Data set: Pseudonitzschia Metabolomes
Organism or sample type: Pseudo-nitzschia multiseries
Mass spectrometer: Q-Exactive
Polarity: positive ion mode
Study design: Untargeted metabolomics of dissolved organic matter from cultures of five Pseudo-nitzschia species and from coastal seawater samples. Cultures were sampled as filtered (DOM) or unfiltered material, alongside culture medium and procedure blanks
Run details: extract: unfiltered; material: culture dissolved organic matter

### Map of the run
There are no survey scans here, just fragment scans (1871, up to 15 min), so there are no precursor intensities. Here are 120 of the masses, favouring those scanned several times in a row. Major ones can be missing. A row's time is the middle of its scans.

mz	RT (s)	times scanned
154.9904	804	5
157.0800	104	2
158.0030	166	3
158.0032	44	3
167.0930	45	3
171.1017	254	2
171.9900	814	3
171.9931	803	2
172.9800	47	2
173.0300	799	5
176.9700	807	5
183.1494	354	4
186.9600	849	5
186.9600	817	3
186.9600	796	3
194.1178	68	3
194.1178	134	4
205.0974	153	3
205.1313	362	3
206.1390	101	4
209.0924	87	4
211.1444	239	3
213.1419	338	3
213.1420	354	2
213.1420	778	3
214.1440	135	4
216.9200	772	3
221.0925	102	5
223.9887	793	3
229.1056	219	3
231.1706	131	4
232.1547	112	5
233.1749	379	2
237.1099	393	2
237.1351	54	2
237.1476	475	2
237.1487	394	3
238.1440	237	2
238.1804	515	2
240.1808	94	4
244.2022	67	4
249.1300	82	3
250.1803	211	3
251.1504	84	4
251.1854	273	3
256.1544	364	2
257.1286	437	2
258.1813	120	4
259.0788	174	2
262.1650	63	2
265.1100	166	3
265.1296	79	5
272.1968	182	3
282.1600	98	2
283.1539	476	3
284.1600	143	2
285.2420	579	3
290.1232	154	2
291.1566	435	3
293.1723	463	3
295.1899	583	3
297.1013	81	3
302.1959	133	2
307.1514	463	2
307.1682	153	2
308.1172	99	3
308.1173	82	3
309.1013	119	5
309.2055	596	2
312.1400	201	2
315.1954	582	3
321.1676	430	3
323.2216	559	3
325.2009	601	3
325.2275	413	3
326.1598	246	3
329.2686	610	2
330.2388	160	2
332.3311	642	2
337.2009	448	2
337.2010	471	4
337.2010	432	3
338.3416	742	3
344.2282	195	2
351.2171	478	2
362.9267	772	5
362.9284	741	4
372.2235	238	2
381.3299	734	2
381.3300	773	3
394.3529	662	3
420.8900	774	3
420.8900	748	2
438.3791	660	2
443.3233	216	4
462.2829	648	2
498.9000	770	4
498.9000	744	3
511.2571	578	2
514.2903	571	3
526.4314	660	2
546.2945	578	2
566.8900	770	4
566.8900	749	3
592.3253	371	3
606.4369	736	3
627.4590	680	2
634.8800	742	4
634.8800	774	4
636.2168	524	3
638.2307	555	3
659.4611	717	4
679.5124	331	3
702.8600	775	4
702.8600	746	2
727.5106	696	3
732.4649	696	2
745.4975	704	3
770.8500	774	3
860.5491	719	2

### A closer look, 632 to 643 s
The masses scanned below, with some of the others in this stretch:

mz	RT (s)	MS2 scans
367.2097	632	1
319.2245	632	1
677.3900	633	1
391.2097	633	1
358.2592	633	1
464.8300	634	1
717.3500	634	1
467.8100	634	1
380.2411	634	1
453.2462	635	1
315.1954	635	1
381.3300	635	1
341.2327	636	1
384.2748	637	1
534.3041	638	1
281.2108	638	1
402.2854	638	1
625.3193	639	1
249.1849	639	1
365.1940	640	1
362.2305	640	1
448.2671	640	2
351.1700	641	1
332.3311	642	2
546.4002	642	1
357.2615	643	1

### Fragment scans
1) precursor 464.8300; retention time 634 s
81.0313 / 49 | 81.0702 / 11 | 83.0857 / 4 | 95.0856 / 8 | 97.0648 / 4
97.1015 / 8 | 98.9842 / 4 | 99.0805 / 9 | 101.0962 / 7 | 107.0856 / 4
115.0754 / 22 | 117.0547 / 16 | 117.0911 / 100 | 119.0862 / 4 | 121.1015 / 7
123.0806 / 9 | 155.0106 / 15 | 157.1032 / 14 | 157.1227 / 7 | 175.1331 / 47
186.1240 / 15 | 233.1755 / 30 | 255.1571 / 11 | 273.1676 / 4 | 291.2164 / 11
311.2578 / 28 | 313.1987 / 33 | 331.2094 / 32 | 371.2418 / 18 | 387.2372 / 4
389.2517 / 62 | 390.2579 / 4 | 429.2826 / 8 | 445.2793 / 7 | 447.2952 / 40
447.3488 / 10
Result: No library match. No formula scored well. Low-mass fragments fit 157.1227 C9H17O2+, 123.0806 C8H11O+, 121.1015 C9H13+, 117.0911 C6H13O2+, 117.0547 C5H9O3+, 115.0754 C6H11O2+, 101.0962 C6H13O+, 99.0805 C6H11O+, 97.1015 C7H13+, 95.0856 C7H11+, 81.0702 C6H9+.

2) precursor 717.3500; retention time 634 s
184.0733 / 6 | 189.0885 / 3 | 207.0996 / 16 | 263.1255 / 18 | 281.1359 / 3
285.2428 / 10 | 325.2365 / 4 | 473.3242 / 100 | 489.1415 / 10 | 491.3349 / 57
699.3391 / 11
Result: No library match. Formula candidates: C33H58NaO13S+, score 0.90. The first would be C33H58O13S as [M+Na]+. If C33H58NaO13S+: peaks explained: 699.3391 C33H56NaO12S+, 491.3349 C27H48NaO6+, 489.1415 C19H30NaO11S+, 473.3242 C27H46NaO5+, 325.2365 C17H34NaO4+, 285.2428 C17H33O3+, 263.1255 C13H20NaO4+, 207.0996 C10H16NaO3+. Mass differences fit H2O to 699.3391.

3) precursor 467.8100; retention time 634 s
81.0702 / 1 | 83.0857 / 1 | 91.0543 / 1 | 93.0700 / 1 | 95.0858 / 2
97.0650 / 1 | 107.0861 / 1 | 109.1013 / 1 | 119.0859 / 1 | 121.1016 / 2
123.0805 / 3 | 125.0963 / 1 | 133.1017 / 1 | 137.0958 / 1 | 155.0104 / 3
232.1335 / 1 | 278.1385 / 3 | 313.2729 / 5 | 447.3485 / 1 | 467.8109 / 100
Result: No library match. No formula scored well. Low-mass fragments fit 133.1017 C10H13+, 125.0963 C8H13O+, 123.0805 C8H11O+, 121.1016 C9H13+, 119.0859 C9H11+, 109.1013 C8H13+, 107.0861 C8H11+, 97.0650 C6H9O+, 95.0858 C7H11+, 93.0700 C7H9+, 91.0543 C7H7+, 83.0857 C6H11+, 81.0702 C6H9+.

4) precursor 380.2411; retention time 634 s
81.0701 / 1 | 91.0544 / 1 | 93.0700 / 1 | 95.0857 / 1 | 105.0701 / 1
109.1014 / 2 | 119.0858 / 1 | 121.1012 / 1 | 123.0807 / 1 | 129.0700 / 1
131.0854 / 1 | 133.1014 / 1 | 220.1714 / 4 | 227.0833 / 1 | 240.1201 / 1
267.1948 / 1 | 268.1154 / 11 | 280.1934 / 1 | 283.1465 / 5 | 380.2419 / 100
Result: Tentatively 5-methoxy-5-oxo-2-(tridecanoylamino)pentanoic acid, CCCCCCCCCCCCC(=O)NC(CCC(=O)OC)C(=O)O or a related isomer (C19H35NO5, [M+Na]+). Class: Carboxylic acids and derivatives. Another ion of the same compound would help confirm this.
Peak assignments: 380.2419 precursor; 268.1154 C11H19NNaO5+; 240.1201 C10H19NNaO4+; 133.1014 C10H13+; 131.0854 C10H11+; 129.0700 C10H9+; 123.0807 C8H11O+; 121.1012 C9H13+; 119.0858 C9H11+; 109.1014 C8H13+; 105.0701 C8H9+; 95.0857 C7H11+; 93.0700 C7H9+; 91.0544 C7H7+; 81.0701 C6H9+

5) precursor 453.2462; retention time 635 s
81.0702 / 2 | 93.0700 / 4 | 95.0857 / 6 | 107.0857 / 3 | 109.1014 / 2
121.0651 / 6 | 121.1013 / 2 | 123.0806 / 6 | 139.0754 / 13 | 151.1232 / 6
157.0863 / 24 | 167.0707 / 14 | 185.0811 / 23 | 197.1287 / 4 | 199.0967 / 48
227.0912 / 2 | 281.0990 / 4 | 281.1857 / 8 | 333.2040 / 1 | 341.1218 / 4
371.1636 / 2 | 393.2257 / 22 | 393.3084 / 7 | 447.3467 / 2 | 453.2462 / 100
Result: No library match. Formula candidates: C20H33N6O6+, score 0.31; C22H38NaO8+, score 0.17. Mass differences fit C2H4O2 to 393.2257. Low-mass fragments fit 167.0707 C9H11O3+, 157.0863 C8H13O3+, 151.1232 C9H15N2+, 123.0806 C8H11O+, 121.1013 C9H13+, 121.0651 C8H9O+, 109.1014 C8H13+, 107.0857 C8H11+, 95.0857 C7H11+, 93.0700 C7H9+.

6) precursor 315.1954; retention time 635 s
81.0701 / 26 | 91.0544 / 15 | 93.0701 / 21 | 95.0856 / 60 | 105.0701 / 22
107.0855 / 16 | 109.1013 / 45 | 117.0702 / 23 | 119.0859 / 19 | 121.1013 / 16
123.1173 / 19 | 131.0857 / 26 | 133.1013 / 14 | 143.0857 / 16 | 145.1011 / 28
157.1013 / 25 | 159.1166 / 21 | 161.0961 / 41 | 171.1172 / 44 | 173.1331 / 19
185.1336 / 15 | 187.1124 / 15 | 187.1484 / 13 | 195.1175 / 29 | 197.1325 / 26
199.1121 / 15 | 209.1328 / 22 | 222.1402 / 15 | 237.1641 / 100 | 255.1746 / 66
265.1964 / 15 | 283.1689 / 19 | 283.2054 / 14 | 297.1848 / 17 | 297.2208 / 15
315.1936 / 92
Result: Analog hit: FA 20:5;O | [M+H-H2O]+ | delta +13.9793 | +O -H2. (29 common, 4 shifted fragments) Ion formula C20H27O3+. The link is tentative.
Peak assignments: 315.1936 precursor; 297.1848 C20H25O2+ (loss of H2O); 255.1746 C18H23O+ (loss of C2H4O2); 237.1641 C18H21+ (loss of C2H6O3); 199.1121 C14H15O+; 195.1175 C15H15+; 187.1484 C14H19+; 187.1124 C13H15O+; 185.1336 C14H17+; 173.1331 C13H17+; 171.1172 C13H15+; 161.0961 C11H13O+; 159.1166 C12H15+; 157.1013 C12H13+; 145.1011 C11H13+; 143.0857 C11H11+; 133.1013 C10H13+; 131.0857 C10H11+; 123.1173 C9H15+; 121.1013 C9H13+; 119.0859 C9H11+; 117.0702 C9H9+; 109.1013 C8H13+; 107.0855 C8H11+; 105.0701 C8H9+; 95.0856 C7H11+; 93.0701 C7H9+; 91.0544 C7H7+; 81.0701 C6H9+

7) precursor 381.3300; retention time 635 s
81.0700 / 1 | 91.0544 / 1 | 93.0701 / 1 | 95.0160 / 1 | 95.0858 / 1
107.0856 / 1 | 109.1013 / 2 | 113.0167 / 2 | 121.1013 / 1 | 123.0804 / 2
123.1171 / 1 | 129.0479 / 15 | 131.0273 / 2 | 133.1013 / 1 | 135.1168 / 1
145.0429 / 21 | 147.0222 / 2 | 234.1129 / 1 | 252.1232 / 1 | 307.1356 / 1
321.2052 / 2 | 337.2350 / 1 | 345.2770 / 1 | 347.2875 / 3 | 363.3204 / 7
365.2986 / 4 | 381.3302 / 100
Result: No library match. No formula scored well. Mass differences fit H2O to 363.3204. Low-mass fragments fit 123.0804 C8H11O+, 121.1013 C9H13+, 109.1013 C8H13+, 95.0858 C7H11+, 81.0700 C6H9+.

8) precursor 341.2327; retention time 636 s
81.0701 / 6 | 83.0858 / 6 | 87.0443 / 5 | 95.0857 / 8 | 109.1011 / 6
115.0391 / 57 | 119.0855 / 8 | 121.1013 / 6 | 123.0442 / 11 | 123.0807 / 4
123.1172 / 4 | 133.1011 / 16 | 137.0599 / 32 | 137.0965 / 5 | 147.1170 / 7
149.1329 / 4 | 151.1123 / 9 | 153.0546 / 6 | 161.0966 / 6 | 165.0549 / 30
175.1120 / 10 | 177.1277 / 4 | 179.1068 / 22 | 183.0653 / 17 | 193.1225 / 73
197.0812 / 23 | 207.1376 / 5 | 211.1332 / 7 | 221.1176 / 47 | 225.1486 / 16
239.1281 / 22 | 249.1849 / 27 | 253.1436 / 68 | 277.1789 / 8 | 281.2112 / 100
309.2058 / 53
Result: Likely formula C19H32O5 ([M+H]+, ion C19H33O5+).
Peak assignments: 309.2058 C18H29O4+ (loss of CH4O); 281.2112 C17H29O3+ (loss of C2H4O2); 253.1436 C14H21O4+ (loss of C5H12O); 249.1849 C16H25O2+ (loss of C3H8O3); 239.1281 C13H19O4+; 225.1486 C13H21O3+; 211.1332 C12H19O3+; 207.1376 C13H19O2+; 197.0812 C10H13O4+; 193.1225 C12H17O2+; 183.0653 C9H11O4+; 179.1068 C11H15O2+; 177.1277 C12H17O+; 175.1120 C12H15O+; 165.0549 C9H9O3+; 161.0966 C11H13O+; 153.0546 C8H9O3+; 151.1123 C10H15O+; 147.1170 C11H15+; 137.0965 C9H13O+; 137.0599 C8H9O2+; 133.1011 C10H13+; 123.0807 C8H11O+; 123.0442 C7H7O2+; 121.1013 C9H13+; 119.0855 C9H11+; 115.0391 C5H7O3+; 109.1011 C8H13+; 95.0857 C7H11+; 87.0443 C4H7O2+; 83.0858 C6H11+; 81.0701 C6H9+

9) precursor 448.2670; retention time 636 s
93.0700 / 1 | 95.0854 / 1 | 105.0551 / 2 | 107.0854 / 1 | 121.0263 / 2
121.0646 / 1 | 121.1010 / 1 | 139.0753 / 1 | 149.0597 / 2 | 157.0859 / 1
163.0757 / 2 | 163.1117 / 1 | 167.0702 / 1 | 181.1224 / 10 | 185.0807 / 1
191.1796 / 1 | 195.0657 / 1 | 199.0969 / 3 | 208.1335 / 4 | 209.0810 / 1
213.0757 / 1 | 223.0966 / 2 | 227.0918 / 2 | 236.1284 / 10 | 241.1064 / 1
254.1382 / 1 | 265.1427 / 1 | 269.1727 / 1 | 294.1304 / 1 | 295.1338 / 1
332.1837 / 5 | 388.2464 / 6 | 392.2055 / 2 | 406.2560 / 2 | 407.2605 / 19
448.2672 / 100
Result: Best ion formula, uncertain: C23H39NNaO6+. Another ion of the same compound would help confirm this.
Peak assignments: 448.2672 precursor; 406.2560 C21H37NNaO5+ (loss of C2H2O); 392.2055 C19H31NNaO6+ (loss of C4H8); 388.2464 C21H35NNaO4+ (loss of C2H4O2); 332.1837 C17H27NNaO4+; 254.1382 C13H20NO4+; 241.1064 C12H17O5+; 236.1284 C13H18NO3+; 227.0918 C11H15O5+; 223.0966 C12H15O4+; 213.0757 C10H13O5+; 209.0810 C11H13O4+; 208.1335 C12H18NO2+; 199.0969 C10H15O4+; 195.0657 C10H11O4+; 191.1796 C14H23+; 185.0807 C9H13O4+; 181.1224 C11H17O2+; 167.0702 C9H11O3+; 163.1117 C11H15O+; 163.0757 C10H11O2+; 157.0859 C8H13O3+; 149.0597 C9H9O2+; 139.0753 C8H11O2+; 121.1010 C9H13+; 121.0646 C8H9O+; 121.0263 C5H6NaO2+; 107.0854 C8H11+; 105.0551 C4H9O3+; 95.0854 C7H11+; 93.0700 C7H9+

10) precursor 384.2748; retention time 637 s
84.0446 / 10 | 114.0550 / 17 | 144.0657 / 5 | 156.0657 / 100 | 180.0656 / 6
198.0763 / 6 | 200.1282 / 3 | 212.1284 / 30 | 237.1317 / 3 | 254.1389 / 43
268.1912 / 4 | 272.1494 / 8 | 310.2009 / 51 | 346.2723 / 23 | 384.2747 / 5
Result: Best ion formula, uncertain: C21H38NO5+.
Peak assignments: 384.2747 precursor; 310.2009 C17H28NO4+ (loss of C4H10O); 272.1494 C13H22NO5+; 268.1912 C15H26NO3+; 254.1389 C13H20NO4+; 212.1284 C11H18NO3+; 198.0763 C9H12NO4+; 180.0656 C9H10NO3+; 156.0657 C7H10NO3+; 144.0657 C6H10NO3+; 114.0550 C5H8NO2+; 84.0446 C4H6NO+

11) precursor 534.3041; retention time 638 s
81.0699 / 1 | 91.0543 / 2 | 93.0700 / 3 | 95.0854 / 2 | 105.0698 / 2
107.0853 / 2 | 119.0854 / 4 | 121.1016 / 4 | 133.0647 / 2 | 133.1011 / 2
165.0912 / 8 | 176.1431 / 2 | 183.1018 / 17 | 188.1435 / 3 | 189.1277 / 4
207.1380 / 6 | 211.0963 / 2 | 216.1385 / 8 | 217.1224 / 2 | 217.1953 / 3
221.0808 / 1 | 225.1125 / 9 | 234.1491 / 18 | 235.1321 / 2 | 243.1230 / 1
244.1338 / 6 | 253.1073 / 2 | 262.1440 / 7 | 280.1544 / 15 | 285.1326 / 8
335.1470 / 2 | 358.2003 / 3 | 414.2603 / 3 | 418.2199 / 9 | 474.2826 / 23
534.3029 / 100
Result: Likely formula C27H45NO8 ([M+Na]+, ion C27H45NNaO8+).
Peak assignments: 534.3029 precursor; 474.2826 C25H41NNaO6+ (loss of C2H4O2); 418.2199 C21H33NNaO6+; 358.2003 C19H29NNaO4+; 335.1470 C16H24NaO6+; 285.1326 C14H21O6+; 280.1544 C15H22NO4+; 262.1440 C15H20NO3+; 253.1073 C13H17O5+; 244.1338 C15H18NO2+; 234.1491 C14H20NO2+; 225.1125 C12H17O4+; 221.0808 C12H13O4+; 217.1953 C16H25+; 217.1224 C14H17O2+; 216.1385 C14H18NO+; 211.0963 C11H15O4+; 207.1380 C13H19O2+; 189.1277 C13H17O+; 188.1435 C13H18N+; 183.1018 C10H15O3+; 176.1431 C12H18N+; 165.0912 C10H13O2+; 133.1011 C10H13+; 133.0647 C9H9O+; 121.1016 C9H13+; 119.0854 C9H11+; 107.0853 C8H11+; 105.0698 C8H9+; 95.0854 C7H11+; 93.0700 C7H9+; 91.0543 C7H7+

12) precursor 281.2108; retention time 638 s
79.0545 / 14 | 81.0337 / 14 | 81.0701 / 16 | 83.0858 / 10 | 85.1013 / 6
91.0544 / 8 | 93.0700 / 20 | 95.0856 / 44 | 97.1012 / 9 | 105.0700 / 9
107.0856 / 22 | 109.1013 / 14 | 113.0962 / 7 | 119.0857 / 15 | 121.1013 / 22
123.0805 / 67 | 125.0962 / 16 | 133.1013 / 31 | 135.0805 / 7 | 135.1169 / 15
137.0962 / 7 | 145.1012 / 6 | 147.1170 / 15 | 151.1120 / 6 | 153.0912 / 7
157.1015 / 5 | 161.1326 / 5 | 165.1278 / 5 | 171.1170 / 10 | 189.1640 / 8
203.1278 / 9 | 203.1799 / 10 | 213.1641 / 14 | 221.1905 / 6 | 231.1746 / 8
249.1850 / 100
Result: Ion formula C17H29O3+; adduct and structure open. Class: Fatty Acyls.
Peak assignments: 249.1850 C16H25O2+ (loss of CH4O); 231.1746 C16H23O+; 221.1905 C15H25O+ (loss of C2H4O2); 213.1641 C16H21+; 203.1799 C15H23+ (loss of C2H6O3); 189.1640 C14H21+ (loss of C3H8O3); 165.1278 C11H17O+; 161.1326 C12H17+; 153.0912 C9H13O2+; 151.1120 C10H15O+; 147.1170 C11H15+; 145.1012 C11H13+; 137.0962 C9H13O+; 135.1169 C10H15+; 135.0805 C9H11O+; 133.1013 C10H13+; 125.0962 C8H13O+; 123.0805 C8H11O+; 121.1013 C9H13+; 119.0857 C9H11+; 113.0962 C7H13O+; 109.1013 C8H13+; 107.0856 C8H11+; 105.0700 C8H9+; 97.1012 C7H13+; 95.0856 C7H11+; 93.0700 C7H9+; 91.0544 C7H7+; 85.1013 C6H13+; 83.0858 C6H11+; 81.0701 C6H9+; 81.0337 C5H5O+; 79.0545 C6H7+

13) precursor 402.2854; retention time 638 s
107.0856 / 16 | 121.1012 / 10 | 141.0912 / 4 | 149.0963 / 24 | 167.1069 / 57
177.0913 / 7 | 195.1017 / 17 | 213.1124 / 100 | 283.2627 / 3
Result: Best ion formula, uncertain: C21H40NO6+.
Peak assignments: 213.1124 C11H17O4+; 195.1017 C11H15O3+; 177.0913 C11H13O2+; 167.1069 C10H15O2+; 149.0963 C10H13O+; 121.1012 C9H13+; 107.0856 C8H11+

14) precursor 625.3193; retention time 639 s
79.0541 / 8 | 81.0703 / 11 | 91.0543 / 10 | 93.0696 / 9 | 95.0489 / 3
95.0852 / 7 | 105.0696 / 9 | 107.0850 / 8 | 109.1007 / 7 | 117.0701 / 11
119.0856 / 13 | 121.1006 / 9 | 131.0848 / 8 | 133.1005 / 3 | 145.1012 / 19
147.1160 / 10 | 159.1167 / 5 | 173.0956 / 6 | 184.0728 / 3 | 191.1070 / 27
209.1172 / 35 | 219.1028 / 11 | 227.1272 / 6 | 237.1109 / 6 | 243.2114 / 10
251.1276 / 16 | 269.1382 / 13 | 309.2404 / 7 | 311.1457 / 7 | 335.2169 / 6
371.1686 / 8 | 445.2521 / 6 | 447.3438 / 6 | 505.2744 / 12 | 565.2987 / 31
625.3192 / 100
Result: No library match. No formula scored well. Mass differences fit C2H4O2 to 565.2987. Low-mass fragments fit 159.1167 C12H15+, 145.1012 C11H13+, 119.0856 C9H11+, 117.0701 C9H9+, 105.0696 C8H9+, 95.0852 C7H11+, 95.0489 C6H7O+, 93.0696 C7H9+, 91.0543 C7H7+, 81.0703 C6H9+, 79.0541 C6H7+.

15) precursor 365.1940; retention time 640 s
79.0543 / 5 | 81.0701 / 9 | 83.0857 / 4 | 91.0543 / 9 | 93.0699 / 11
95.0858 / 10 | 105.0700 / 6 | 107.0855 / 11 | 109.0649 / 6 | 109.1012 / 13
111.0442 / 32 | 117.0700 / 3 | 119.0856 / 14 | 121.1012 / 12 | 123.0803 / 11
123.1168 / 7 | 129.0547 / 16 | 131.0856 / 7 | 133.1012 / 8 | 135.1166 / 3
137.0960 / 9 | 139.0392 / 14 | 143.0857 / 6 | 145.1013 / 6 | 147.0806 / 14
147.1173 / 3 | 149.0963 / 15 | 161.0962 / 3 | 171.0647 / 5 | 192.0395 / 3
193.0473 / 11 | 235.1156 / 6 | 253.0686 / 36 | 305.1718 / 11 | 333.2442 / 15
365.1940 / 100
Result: Likely formula C18H30O6 ([M+Na]+, ion C18H30NaO6+).
Peak assignments: 365.1940 precursor; 305.1718 C16H26NaO4+ (loss of C2H4O2); 253.0686 C10H14NaO6+; 193.0473 C8H10NaO4+; 171.0647 C8H11O4+; 161.0962 C11H13O+; 149.0963 C10H13O+; 147.1173 C11H15+; 147.0806 C10H11O+; 145.1013 C11H13+; 143.0857 C11H11+; 139.0392 C7H7O3+; 137.0960 C9H13O+; 135.1166 C10H15+; 133.1012 C10H13+; 131.0856 C10H11+; 129.0547 C6H9O3+; 123.1168 C9H15+; 123.0803 C8H11O+; 121.1012 C9H13+; 119.0856 C9H11+; 117.0700 C9H9+; 111.0442 C6H7O2+; 109.1012 C8H13+; 109.0649 C7H9O+; 107.0855 C8H11+; 105.0700 C8H9+; 95.0858 C7H11+; 93.0699 C7H9+; 91.0543 C7H7+; 83.0857 C6H11+; 81.0701 C6H9+; 79.0543 C6H7+

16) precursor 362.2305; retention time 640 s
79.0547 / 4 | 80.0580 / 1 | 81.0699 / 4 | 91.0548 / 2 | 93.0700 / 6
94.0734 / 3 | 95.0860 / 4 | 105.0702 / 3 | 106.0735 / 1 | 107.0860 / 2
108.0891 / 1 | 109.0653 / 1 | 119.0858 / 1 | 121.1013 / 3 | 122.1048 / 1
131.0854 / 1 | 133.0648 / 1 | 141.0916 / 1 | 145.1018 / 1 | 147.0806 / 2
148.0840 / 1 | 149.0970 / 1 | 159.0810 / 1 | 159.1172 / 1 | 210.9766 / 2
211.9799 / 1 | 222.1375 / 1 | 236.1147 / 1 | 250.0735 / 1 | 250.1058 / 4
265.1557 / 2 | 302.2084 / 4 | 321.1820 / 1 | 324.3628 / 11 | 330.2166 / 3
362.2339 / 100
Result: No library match. No formula scored well. Mass differences fit C2H4O2 to 302.2084. Low-mass fragments fit 159.1172 C12H15+, 145.1018 C11H13+, 141.0916 C8H13O2+, 131.0854 C10H11+, 121.1013 C9H13+, 119.0858 C9H11+, 109.0653 C7H9O+, 107.0860 C8H11+, 105.0702 C8H9+, 95.0860 C7H11+, 93.0700 C7H9+, 91.0548 C7H7+, 81.0699 C6H9+, 79.0547 C6H7+.

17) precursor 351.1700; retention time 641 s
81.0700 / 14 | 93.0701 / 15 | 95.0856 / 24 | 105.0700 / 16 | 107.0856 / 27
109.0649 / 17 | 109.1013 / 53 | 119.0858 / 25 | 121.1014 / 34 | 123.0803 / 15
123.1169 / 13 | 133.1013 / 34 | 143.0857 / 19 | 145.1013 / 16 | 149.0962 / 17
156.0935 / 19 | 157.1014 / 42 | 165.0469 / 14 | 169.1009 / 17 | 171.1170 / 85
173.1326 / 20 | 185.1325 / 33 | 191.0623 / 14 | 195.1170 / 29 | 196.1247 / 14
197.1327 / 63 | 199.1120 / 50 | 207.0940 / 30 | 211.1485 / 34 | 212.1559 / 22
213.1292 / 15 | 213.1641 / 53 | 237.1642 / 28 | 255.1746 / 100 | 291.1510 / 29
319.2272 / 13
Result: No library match. Formula candidates: C21H23N2O3+, score 0.47. Low-mass fragments fit 173.1326 C13H17+, 171.1170 C13H15+, 169.1009 C13H13+, 157.1014 C12H13+, 149.0962 C10H13O+, 145.1013 C11H13+, 143.0857 C11H11+, 133.1013 C10H13+, 123.1169 C9H15+, 123.0803 C8H11O+, 121.1014 C9H13+, 119.0858 C9H11+, 109.1013 C8H13+, 109.0649 C7H9O+, 107.0856 C8H11+, 105.0700 C8H9+, 95.0856 C7H11+, 93.0701 C7H9+, 81.0700 C6H9+.

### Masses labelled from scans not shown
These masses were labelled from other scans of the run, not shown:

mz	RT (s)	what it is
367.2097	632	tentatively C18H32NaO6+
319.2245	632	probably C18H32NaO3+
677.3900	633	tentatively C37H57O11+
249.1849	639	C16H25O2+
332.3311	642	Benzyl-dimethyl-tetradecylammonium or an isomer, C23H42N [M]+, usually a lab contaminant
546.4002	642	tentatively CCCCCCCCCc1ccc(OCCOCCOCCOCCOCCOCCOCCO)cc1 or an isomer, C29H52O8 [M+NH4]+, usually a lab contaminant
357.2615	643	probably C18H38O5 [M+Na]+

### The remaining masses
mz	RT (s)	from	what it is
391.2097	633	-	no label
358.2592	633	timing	probably [M+H]+ of the molecule that gives 380.2411 (C19H35NO5)
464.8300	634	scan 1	no label
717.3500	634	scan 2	no label
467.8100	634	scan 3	no label
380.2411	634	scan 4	tentatively 5-methoxy-5-oxo-2-(tridecanoylamino)pentanoic acid or an isomer, C19H35NO5 [M+Na]+
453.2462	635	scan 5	no label
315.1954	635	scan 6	C20H27O3+
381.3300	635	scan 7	no label
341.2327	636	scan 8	probably C19H32O5 [M+H]+
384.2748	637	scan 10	tentatively C21H38NO5+
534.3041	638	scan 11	probably C27H45NO8 [M+Na]+
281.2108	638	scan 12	C17H29O3+
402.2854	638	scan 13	tentatively C21H40NO6+
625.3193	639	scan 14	no label
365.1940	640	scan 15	probably C18H30O6 [M+Na]+
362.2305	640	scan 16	no label
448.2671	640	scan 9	tentatively C23H39NNaO6+
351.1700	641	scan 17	no label

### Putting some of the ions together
- At 634 s, 2 masses probably come from one molecule, tentatively 5-methoxy-5-oxo-2-(tridecanoylamino)pentanoic acid or an isomer (C19H35NO5): 380.2411 [M+Na]+ and 358.2592 [M+H]+.